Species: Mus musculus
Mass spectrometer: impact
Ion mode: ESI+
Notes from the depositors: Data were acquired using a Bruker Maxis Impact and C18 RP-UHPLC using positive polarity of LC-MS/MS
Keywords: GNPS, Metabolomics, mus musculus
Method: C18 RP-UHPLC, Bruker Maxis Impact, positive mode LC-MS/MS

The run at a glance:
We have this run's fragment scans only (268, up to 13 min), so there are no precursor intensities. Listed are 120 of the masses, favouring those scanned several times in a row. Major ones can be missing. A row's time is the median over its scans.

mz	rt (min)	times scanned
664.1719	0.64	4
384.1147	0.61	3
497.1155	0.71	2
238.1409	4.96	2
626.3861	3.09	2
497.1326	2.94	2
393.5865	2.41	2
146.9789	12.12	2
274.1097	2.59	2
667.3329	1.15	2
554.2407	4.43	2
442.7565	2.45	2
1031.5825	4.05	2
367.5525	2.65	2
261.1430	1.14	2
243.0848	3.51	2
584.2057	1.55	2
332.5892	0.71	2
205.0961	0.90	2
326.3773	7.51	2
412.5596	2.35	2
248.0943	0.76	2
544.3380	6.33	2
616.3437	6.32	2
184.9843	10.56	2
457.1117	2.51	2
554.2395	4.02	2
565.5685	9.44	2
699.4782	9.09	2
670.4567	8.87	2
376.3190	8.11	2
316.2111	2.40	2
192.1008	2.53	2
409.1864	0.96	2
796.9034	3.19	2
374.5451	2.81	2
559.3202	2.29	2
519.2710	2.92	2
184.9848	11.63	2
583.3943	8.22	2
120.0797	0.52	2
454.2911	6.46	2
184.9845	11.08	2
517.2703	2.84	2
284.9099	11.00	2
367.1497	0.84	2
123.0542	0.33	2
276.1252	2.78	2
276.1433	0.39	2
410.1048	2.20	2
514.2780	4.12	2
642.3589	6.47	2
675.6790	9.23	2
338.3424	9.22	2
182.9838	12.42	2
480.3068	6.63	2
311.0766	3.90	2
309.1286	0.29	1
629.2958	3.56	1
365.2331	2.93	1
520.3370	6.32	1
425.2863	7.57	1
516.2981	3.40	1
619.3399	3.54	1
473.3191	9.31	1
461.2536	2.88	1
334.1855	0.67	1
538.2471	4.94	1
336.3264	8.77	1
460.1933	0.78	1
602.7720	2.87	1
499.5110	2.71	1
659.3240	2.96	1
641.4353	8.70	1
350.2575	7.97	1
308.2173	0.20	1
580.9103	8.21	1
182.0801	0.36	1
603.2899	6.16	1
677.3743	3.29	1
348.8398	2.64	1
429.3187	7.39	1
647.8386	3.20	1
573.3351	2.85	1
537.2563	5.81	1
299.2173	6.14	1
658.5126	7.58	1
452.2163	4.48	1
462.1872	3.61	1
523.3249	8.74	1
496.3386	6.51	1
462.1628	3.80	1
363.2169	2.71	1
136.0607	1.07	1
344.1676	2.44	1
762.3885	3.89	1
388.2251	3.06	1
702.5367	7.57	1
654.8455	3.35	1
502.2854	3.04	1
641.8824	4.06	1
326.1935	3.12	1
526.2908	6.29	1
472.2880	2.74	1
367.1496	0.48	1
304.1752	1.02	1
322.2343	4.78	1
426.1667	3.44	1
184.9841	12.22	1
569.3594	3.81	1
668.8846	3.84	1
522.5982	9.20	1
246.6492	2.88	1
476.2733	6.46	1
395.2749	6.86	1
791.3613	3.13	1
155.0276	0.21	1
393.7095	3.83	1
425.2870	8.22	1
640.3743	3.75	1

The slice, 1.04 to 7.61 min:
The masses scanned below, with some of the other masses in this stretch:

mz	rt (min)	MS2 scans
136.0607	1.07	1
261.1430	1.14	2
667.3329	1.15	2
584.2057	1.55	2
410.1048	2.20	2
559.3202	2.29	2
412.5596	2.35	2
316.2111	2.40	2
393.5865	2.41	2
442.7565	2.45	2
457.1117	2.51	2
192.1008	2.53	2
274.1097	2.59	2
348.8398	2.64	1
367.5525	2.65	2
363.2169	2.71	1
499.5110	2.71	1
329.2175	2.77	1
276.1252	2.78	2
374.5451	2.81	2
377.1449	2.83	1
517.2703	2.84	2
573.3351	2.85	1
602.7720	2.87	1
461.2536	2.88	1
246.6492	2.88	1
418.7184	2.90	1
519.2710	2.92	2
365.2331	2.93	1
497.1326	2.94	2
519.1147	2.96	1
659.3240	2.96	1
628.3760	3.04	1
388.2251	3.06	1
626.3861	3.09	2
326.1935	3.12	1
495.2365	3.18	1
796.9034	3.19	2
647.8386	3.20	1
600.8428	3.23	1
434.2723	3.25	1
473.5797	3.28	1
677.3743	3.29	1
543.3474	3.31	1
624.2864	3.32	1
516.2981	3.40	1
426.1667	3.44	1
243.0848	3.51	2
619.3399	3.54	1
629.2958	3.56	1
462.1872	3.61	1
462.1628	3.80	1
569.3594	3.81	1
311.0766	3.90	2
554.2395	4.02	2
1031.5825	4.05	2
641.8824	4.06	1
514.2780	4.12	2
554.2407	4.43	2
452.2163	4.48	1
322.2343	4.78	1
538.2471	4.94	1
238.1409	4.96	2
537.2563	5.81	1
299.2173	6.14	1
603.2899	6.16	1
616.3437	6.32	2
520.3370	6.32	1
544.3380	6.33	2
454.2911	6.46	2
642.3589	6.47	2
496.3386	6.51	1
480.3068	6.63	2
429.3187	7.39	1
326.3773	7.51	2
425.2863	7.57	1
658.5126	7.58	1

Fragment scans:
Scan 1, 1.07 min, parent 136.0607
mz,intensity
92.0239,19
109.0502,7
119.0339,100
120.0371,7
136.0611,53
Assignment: Composition C5H6N5+; not identified further.
Annotated peaks:
  92.0239 C4H2N3+
  109.0502 C4H5N4+
  119.0339 C5H3N4+
  136.0611 C5H6N5+ (precursor)

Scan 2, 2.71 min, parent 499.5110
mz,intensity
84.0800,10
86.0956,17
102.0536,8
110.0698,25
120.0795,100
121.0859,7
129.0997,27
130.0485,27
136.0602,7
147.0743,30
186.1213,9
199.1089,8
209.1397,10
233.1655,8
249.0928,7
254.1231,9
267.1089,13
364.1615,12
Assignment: Fragments with one fitting formula: 147.0743 C5H11N2O3+, 102.0536 C4H8NO2+, 86.0956 C5H12N+, 84.0800 C5H10N+. Commonly read as 86.0956 (leucine or isoleucine immonium), though other structures fit.

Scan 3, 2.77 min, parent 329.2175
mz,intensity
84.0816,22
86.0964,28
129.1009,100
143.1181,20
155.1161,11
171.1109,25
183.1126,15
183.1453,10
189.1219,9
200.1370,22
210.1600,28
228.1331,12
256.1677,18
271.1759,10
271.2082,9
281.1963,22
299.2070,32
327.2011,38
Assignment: Losses from the precursor: CH2O to 299.2070. Fragments with one fitting formula: 86.0964 C5H12N+, 84.0816 C5H10N+. Commonly read as 86.0964 (leucine or isoleucine immonium), 84.0816 (lysine or pipecolate immonium), though other structures fit. Tentative formulas, best first: C15H29N4O4+ 0.15.

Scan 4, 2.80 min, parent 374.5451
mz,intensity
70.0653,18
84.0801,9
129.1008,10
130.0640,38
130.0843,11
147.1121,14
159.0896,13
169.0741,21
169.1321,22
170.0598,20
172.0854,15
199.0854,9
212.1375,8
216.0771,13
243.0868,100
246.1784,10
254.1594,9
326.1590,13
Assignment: Fragments with one fitting formula: 84.0801 C5H10N+, 70.0653 C4H8N+. Commonly read as 70.0653 (proline immonium), though other structures fit.

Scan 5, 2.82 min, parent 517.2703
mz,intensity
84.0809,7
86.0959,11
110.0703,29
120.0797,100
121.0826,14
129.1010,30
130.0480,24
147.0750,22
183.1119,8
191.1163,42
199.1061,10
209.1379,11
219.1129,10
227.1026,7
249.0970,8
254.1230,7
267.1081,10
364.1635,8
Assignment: Ion formula probably C28H38N4NaO4+. Another ion of the same compound would help confirm this.
Annotated peaks:
  84.0809 C5H10N+
  86.0959 C5H12N+
  110.0703 C5H8N3+
  120.0797 C8H10N+
  129.1010 C6H13N2O+
  147.0750 C5H11N2O3+
  254.1230 C13H17N3NaO+

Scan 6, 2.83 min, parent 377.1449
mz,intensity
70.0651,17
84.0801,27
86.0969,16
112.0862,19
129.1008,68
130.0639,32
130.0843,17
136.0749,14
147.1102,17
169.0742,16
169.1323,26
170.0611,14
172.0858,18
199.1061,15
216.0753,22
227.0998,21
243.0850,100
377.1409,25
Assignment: Tentatively Riboflavin, Cc1cc2nc3c(=O)[nH]c(=O)nc-3n(CC(O)C(O)C(O)CO)c2cc1C (C17H20N4O6, [M+H]+). Class: Pteridines and derivatives.
Annotated peaks:
  70.0651 C4H8N+
  84.0801 C5H10N+
  86.0969 C5H12N+
  112.0862 C5H10N3+
  129.1008 C6H13N2O+
  130.0639 C9H8N+
  136.0749 C8H10NO+
  147.1102 C6H15N2O2+
  169.0742 C11H9N2+
  169.1323 C9H17N2O+
  172.0858 C10H10N3+
  199.1061 C9H15N2O3+
  216.0753 C11H10N3O2+
  227.0998 C10H15N2O4+
  377.1409 C17H21N4O6+ (precursor)
Possible structures for C17H20N4O6 [M+H]+ (probability):
  Riboflavin, Cc1cc2nc3c(=O)[nH]c(=O)nc-3n(CC(O)C(O)C(O)CO)c2cc1C 0.60
  Cc1cc2nc(-c3nnco3)c(=O)n(CC(O)C(O)C(O)CO)c2cc1C 0.09
  Cc1cc2nc3[nH]c(=O)n(CC(O)C(O)C(O)CO)c(=O)c3nc2cc1C 0.09
  Cc1cccc2c1nc1c(=O)n(C)c(=O)nc-1n2CC(O)C(O)C(O)CO 0.07
  not listed 0.15

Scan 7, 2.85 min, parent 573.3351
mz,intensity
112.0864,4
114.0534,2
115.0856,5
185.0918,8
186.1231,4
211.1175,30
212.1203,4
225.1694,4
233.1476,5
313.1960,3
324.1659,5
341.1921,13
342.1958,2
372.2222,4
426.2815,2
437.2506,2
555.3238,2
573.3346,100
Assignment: Ion C24H45N8O8+, likely [M+H]+ of C24H44N8O8; structure open.
Annotated peaks:
  112.0864 C5H10N3+
  114.0534 C5H8NO2+
  115.0856 C5H11N2O+
  185.0918 C8H13N2O3+
  186.1231 C8H16N3O2+
  225.1694 C11H21N4O+
  555.3238 C24H43N8O7+
  573.3346 C24H45N8O8+ (precursor)

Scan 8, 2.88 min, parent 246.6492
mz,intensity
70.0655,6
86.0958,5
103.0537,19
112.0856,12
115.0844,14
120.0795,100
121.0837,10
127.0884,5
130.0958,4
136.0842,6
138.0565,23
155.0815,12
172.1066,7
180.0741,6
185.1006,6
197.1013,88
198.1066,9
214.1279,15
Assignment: Unknown.

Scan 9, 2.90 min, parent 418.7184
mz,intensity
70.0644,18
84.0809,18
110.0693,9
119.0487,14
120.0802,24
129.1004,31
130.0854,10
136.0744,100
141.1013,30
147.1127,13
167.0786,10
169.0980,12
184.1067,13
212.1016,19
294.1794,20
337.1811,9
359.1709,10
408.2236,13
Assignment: Fragments with one fitting formula: 84.0809 C5H10N+, 70.0644 C4H8N+. Commonly read as 84.0809 (lysine or pipecolate immonium), 70.0644 (proline immonium), though other structures fit.

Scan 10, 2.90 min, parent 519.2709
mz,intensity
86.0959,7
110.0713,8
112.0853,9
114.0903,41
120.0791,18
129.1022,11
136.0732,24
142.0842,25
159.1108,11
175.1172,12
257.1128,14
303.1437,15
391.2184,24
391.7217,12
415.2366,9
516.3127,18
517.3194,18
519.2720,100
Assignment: Fragments with one fitting formula: 86.0959 C5H12N+. Commonly read as 86.0959 (leucine or isoleucine immonium), though other structures fit.

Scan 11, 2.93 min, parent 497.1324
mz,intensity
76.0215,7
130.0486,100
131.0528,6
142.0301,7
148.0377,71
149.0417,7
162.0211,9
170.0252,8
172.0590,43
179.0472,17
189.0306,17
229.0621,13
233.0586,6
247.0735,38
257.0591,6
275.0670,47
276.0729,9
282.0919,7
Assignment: Ion C20H25N4O9S+, likely [M+H]+ of C20H24N4O9S; structure open. Class: Carboxylic acids and derivatives.
Annotated peaks:
  76.0215 C2H6NS+
  130.0486 C5H8NO3+
  148.0377 C8H6NO2+
  162.0211 C5H8NO3S+
  170.0252 C7H8NO2S+
  172.0590 C7H10NO4+
Possible structures for C20H24N4O9S [M+H]+ (probability):
  CC(=O)NC(CCC(=O)NC(CSC(=O)c1ccccc1NC=O)C(=O)NCC(=O)O)C(=O)O (in silico) 0.10
  not listed 0.90

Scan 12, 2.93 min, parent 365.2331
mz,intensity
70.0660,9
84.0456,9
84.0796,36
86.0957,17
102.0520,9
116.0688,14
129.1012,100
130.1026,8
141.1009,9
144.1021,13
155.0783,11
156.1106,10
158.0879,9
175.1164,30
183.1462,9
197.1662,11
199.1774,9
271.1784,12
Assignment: Fragments with one fitting formula: 116.0688 C5H10NO2+, 86.0957 C5H12N+, 84.0796 C5H10N+, 70.0660 C4H8N+. Commonly read as 86.0957 (leucine or isoleucine immonium), 84.0796 (lysine or pipecolate immonium), though other structures fit.

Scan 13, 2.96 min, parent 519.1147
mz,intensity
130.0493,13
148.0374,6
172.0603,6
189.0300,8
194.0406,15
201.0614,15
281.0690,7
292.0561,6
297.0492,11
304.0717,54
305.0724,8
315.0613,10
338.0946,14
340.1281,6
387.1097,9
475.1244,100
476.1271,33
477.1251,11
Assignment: Comes out with scan 11, and together they fit one molecule, C20H24N4O9S, as [M+H]+ there and [M+Na]+ here. That would make the ion C20H24N4NaO9S+.
Annotated peaks:
  130.0493 C5H8NO3+
  172.0603 C7H10NO4+
  475.1244 C19H24N4NaO7S+

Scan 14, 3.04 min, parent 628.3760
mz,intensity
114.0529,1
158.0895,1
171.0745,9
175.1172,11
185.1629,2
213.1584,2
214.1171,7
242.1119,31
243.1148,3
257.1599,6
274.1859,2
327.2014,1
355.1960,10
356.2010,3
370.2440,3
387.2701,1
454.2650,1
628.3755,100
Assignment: Ion C27H50N9O8+, likely [M+H]+ of C27H49N9O8; structure open. Class: Carboxylic acids and derivatives.
Annotated peaks:
  175.1172 C6H15N4O2+
  185.1629 C10H21N2O+
  213.1584 C11H21N2O2+
  214.1171 C9H16N3O3+
  257.1599 C11H21N4O3+
  274.1859 C11H24N5O3+
  355.1960 C16H27N4O5+
  628.3755 C27H50N9O8+ (precursor)

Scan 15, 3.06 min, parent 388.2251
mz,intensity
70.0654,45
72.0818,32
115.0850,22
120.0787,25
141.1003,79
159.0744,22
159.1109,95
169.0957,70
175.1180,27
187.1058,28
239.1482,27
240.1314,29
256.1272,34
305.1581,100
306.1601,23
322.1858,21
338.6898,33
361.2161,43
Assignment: Losses from the precursor: HCN to 361.2161. Fragments with one fitting formula: 115.0850 C5H11N2O+, 72.0818 C4H10N+, 70.0654 C4H8N+. Commonly read as 70.0654 (proline immonium), though other structures fit.

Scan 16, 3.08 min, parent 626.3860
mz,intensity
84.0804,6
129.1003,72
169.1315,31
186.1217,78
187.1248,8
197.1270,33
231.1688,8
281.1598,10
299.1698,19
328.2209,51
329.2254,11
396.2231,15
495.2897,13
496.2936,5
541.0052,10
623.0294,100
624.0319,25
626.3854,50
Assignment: Ion C29H52N7O8+, likely [M+H]+ of C29H51N7O8; structure open.
Annotated peaks:
  84.0804 C5H10N+
  169.1315 C9H17N2O+
  186.1217 C8H16N3O2+
  197.1270 C10H17N2O2+
  231.1688 C11H23N2O3+
  396.2231 C18H30N5O5+
  626.3854 C29H52N7O8+ (precursor)

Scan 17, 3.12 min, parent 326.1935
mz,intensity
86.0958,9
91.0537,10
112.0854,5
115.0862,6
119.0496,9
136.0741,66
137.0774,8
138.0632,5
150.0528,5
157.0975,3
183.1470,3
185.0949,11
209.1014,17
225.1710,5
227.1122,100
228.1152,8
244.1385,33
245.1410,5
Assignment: Fragments with one fitting formula: 115.0862 C5H11N2O+, 86.0958 C5H12N+.

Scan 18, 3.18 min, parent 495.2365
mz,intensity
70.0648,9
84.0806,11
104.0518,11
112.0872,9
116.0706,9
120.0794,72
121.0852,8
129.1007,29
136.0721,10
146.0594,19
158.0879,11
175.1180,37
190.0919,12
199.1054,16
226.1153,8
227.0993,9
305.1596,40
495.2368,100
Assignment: Ion C22H35N6O5S+, likely [M+H]+ of C22H34N6O5S; structure open.
Annotated peaks:
  70.0648 C4H8N+
  84.0806 C5H10N+
  104.0518 C4H10NS+
  112.0872 C5H10N3+
  116.0706 C5H10NO2+
  120.0794 C8H10N+
  129.1007 C6H13N2O+
  146.0594 C9H8NO+
  175.1180 C6H15N4O2+
  190.0919 C5H12N5O3+
  199.1054 C9H15N2O3+
  495.2368 C22H35N6O5S+ (precursor)
Possible structures for C22H34N6O5S [M+H]+ (probability):
  CSCCC(NC(C)=O)C(=O)NC(Cc1ccccc1)C(=O)NC(CCCNC(=N)N)C(=O)O (in silico) 0.12
  not listed 0.88

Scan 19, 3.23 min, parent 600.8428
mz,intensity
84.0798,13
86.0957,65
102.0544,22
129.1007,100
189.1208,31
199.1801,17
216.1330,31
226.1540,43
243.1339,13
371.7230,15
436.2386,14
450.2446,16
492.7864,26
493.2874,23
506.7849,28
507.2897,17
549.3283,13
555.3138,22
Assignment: Fragments with one fitting formula: 102.0544 C4H8NO2+, 86.0957 C5H12N+, 84.0798 C5H10N+. Commonly read as 86.0957 (leucine or isoleucine immonium), though other structures fit.

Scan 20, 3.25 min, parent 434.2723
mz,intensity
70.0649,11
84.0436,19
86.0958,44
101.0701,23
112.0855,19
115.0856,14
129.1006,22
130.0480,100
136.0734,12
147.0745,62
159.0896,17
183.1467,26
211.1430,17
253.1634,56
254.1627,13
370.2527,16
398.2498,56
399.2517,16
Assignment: Losses from the precursor: 2 H2O to 398.2498, CH2O2 + H2O to 370.2527. Fragments with one fitting formula: 147.0745 C5H11N2O3+, 115.0856 C5H11N2O+, 101.0701 C4H9N2O+, 86.0958 C5H12N+, 70.0649 C4H8N+. Commonly read as 86.0958 (leucine or isoleucine immonium), though other structures fit.

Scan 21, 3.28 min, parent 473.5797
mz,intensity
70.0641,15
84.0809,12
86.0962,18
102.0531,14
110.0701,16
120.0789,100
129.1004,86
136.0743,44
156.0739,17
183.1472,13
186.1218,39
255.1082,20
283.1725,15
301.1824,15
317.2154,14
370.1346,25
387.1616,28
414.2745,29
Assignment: Fragments with one fitting formula: 102.0531 C4H8NO2+, 86.0962 C5H12N+, 84.0809 C5H10N+, 70.0641 C4H8N+. Commonly read as 86.0962 (leucine or isoleucine immonium), 70.0641 (proline immonium), though other structures fit.

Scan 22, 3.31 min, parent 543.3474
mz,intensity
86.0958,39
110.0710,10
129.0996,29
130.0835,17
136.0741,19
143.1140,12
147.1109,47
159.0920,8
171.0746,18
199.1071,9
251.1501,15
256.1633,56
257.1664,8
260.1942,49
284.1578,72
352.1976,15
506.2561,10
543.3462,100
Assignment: Ion C25H47N6O7+, likely [M+H]+ of C25H46N6O7; structure open. Class: Polypeptides.
Annotated peaks:
  86.0958 C5H12N+
  110.0710 C5H8N3+
  136.0741 C8H10NO+
  147.1109 C6H15N2O2+
  159.0920 C10H11N2+
  171.0746 C7H11N2O3+
  199.1071 C9H15N2O3+
  256.1633 C12H22N3O3+
  260.1942 C12H26N3O3+
  284.1578 C13H22N3O4+
  352.1976 C16H26N5O4+
  543.3462 C25H47N6O7+ (precursor)

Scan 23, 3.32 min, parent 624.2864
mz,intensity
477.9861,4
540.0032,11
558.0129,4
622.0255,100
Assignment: Ion formula probably C25H43N7NaO10+. Another ion of the same compound would help confirm this. Much of the strong signal is not assigned to this ion.

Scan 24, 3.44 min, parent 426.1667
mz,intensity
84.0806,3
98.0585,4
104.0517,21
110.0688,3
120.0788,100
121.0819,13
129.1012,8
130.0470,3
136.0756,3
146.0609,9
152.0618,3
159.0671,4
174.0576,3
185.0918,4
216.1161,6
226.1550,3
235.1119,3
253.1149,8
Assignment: Ion C19H28N3O6S+, likely [M+H]+ of C19H27N3O6S; structure open. Class: Polypeptides.
Annotated peaks:
  104.0517 C4H10NS+
  120.0788 C8H10N+
  129.1012 C6H13N2O+
  146.0609 C6H12NOS+
  185.0918 C8H13N2O3+
  216.1161 C9H18N3OS+
  253.1149 C12H17N2O4+
Possible structures for C19H27N3O6S [M+H]+ (probability):
  CSCCC(NC(C)=O)C(=O)NC(Cc1ccccc1)C(=O)NC(CO)C(=O)O (in silico) 0.22
  not listed 0.78

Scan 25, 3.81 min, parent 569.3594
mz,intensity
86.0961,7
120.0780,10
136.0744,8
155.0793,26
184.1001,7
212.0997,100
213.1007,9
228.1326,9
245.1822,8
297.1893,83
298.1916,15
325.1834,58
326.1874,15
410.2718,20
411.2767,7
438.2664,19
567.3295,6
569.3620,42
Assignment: Ion C27H49N6O7+, likely [M+H]+ of C27H48N6O7; structure open. Class: Polypeptides.
Annotated peaks:
  86.0961 C5H12N+
  136.0744 C8H10NO+
  228.1326 C10H18N3O3+
  410.2718 C20H36N5O4+
  438.2664 C21H36N5O5+
  569.3620 C27H49N6O7+ (precursor)

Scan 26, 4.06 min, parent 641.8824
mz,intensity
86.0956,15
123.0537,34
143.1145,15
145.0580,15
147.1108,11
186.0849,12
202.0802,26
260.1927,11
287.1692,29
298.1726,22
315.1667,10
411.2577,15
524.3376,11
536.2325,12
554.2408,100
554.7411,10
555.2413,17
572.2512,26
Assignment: Fragments with one fitting formula: 147.1108 C6H15N2O2+, 86.0956 C5H12N+.

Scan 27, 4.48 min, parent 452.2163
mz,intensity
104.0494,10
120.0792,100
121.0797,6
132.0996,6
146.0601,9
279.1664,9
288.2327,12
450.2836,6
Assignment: Fragments with one fitting formula: 104.0494 C7H6N+. Tentative formulas, best first: C25H30N3O5+ 0.36.

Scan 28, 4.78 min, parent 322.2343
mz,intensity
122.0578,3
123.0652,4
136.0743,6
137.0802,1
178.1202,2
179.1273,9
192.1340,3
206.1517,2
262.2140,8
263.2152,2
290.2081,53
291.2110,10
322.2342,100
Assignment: Ion C19H32NO3+, likely [M+H]+ of C19H31NO3; structure open.
Annotated peaks:
  122.0578 C7H8NO+
  136.0743 C8H10NO+
  178.1202 C11H16NO+
  262.2140 C17H28NO+
  290.2081 C18H28NO2+
  322.2342 C19H32NO3+ (precursor)

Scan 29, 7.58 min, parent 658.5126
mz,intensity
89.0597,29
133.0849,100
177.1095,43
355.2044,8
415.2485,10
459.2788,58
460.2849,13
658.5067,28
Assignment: Ion formula probably C33H72NO11+.
Annotated peaks:
  89.0597 C4H9O2+
  133.0849 C6H13O3+
  177.1095 C8H17O4+
  415.2485 C18H39O10+
  459.2788 C20H43O11+
  658.5067 C33H72NO11+ (precursor)
Possible structures for C33H68O11 [M+NH4]+ (probability):
  C13-Alcohol-10-ethoxylate, CCCCCCCCCCCCCOCCOCCOCCOCCOCCOCCOCCOCCOCCOCCO 0.19
  CCCCCCCCCCCC(C)OCCOCCOCCOCCOCCOCCOCCOCCOCCOCCO 0.06
  not listed 0.75

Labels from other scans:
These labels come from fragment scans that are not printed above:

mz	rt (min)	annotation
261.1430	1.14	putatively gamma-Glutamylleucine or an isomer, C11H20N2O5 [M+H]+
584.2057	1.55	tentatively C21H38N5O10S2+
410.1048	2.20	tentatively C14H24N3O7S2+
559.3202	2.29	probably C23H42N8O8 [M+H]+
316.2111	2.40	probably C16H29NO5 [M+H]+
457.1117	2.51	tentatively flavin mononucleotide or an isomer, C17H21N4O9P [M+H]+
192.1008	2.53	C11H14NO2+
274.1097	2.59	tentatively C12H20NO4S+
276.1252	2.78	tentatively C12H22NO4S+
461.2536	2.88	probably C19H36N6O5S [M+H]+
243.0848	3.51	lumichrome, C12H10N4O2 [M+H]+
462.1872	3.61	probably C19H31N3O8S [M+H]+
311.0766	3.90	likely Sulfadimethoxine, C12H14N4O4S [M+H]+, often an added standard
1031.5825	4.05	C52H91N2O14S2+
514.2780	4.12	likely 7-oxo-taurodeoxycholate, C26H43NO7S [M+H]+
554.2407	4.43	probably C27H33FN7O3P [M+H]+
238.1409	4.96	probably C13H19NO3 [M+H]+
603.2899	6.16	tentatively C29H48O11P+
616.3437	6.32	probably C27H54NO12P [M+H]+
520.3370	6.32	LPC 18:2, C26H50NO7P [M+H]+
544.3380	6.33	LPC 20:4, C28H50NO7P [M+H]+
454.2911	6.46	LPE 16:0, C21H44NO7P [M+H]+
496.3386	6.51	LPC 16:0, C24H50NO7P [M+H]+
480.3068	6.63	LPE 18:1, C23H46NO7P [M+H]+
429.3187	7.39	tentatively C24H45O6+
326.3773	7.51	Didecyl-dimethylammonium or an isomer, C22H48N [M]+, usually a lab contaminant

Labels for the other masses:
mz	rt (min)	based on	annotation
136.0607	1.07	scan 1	C5H6N5+
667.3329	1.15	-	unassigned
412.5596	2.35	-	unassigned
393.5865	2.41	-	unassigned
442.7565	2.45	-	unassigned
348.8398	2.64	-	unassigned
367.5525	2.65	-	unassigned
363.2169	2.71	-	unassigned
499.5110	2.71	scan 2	unassigned
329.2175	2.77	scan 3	unassigned
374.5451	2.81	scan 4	unassigned
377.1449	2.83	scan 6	tentatively Riboflavin, C17H20N4O6 [M+H]+
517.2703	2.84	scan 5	tentatively C28H38N4NaO4+
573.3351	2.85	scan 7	probably C24H44N8O8 [M+H]+
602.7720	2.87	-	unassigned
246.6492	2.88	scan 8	unassigned
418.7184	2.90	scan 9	unassigned
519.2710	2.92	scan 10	unassigned
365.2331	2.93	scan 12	unassigned
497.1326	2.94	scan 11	probably C20H24N4O9S [M+H]+
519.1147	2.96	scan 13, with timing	probably [M+Na]+ of the molecule that gives 497.1326 (C20H24N4O9S)
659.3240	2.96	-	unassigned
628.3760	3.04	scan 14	probably C27H49N9O8 [M+H]+
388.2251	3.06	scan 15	unassigned
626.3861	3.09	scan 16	probably C29H51N7O8 [M+H]+
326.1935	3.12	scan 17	unassigned
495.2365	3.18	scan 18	probably C22H34N6O5S [M+H]+
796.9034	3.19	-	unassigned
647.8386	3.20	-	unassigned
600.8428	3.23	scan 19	unassigned
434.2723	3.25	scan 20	unassigned
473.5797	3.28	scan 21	unassigned
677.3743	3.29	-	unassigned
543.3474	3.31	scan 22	probably C25H46N6O7 [M+H]+
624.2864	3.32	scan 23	tentatively C25H43N7NaO10+ (the spectrum may be mixed)
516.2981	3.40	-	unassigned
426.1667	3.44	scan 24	probably C19H27N3O6S [M+H]+
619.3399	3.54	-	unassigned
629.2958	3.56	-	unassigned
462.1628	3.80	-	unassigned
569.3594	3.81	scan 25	probably C27H48N6O7 [M+H]+
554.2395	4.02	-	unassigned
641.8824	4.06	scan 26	unassigned
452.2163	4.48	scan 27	unassigned
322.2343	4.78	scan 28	probably C19H31NO3 [M+H]+
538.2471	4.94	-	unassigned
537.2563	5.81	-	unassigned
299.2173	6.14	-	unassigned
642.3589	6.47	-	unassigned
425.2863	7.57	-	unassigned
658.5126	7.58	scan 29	tentatively C33H72NO11+

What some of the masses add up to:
- At 2.94 min, 2 masses probably come from one molecule, C20H24N4O9S: 497.1326 [M+H]+ and 519.1147 [M+Na]+.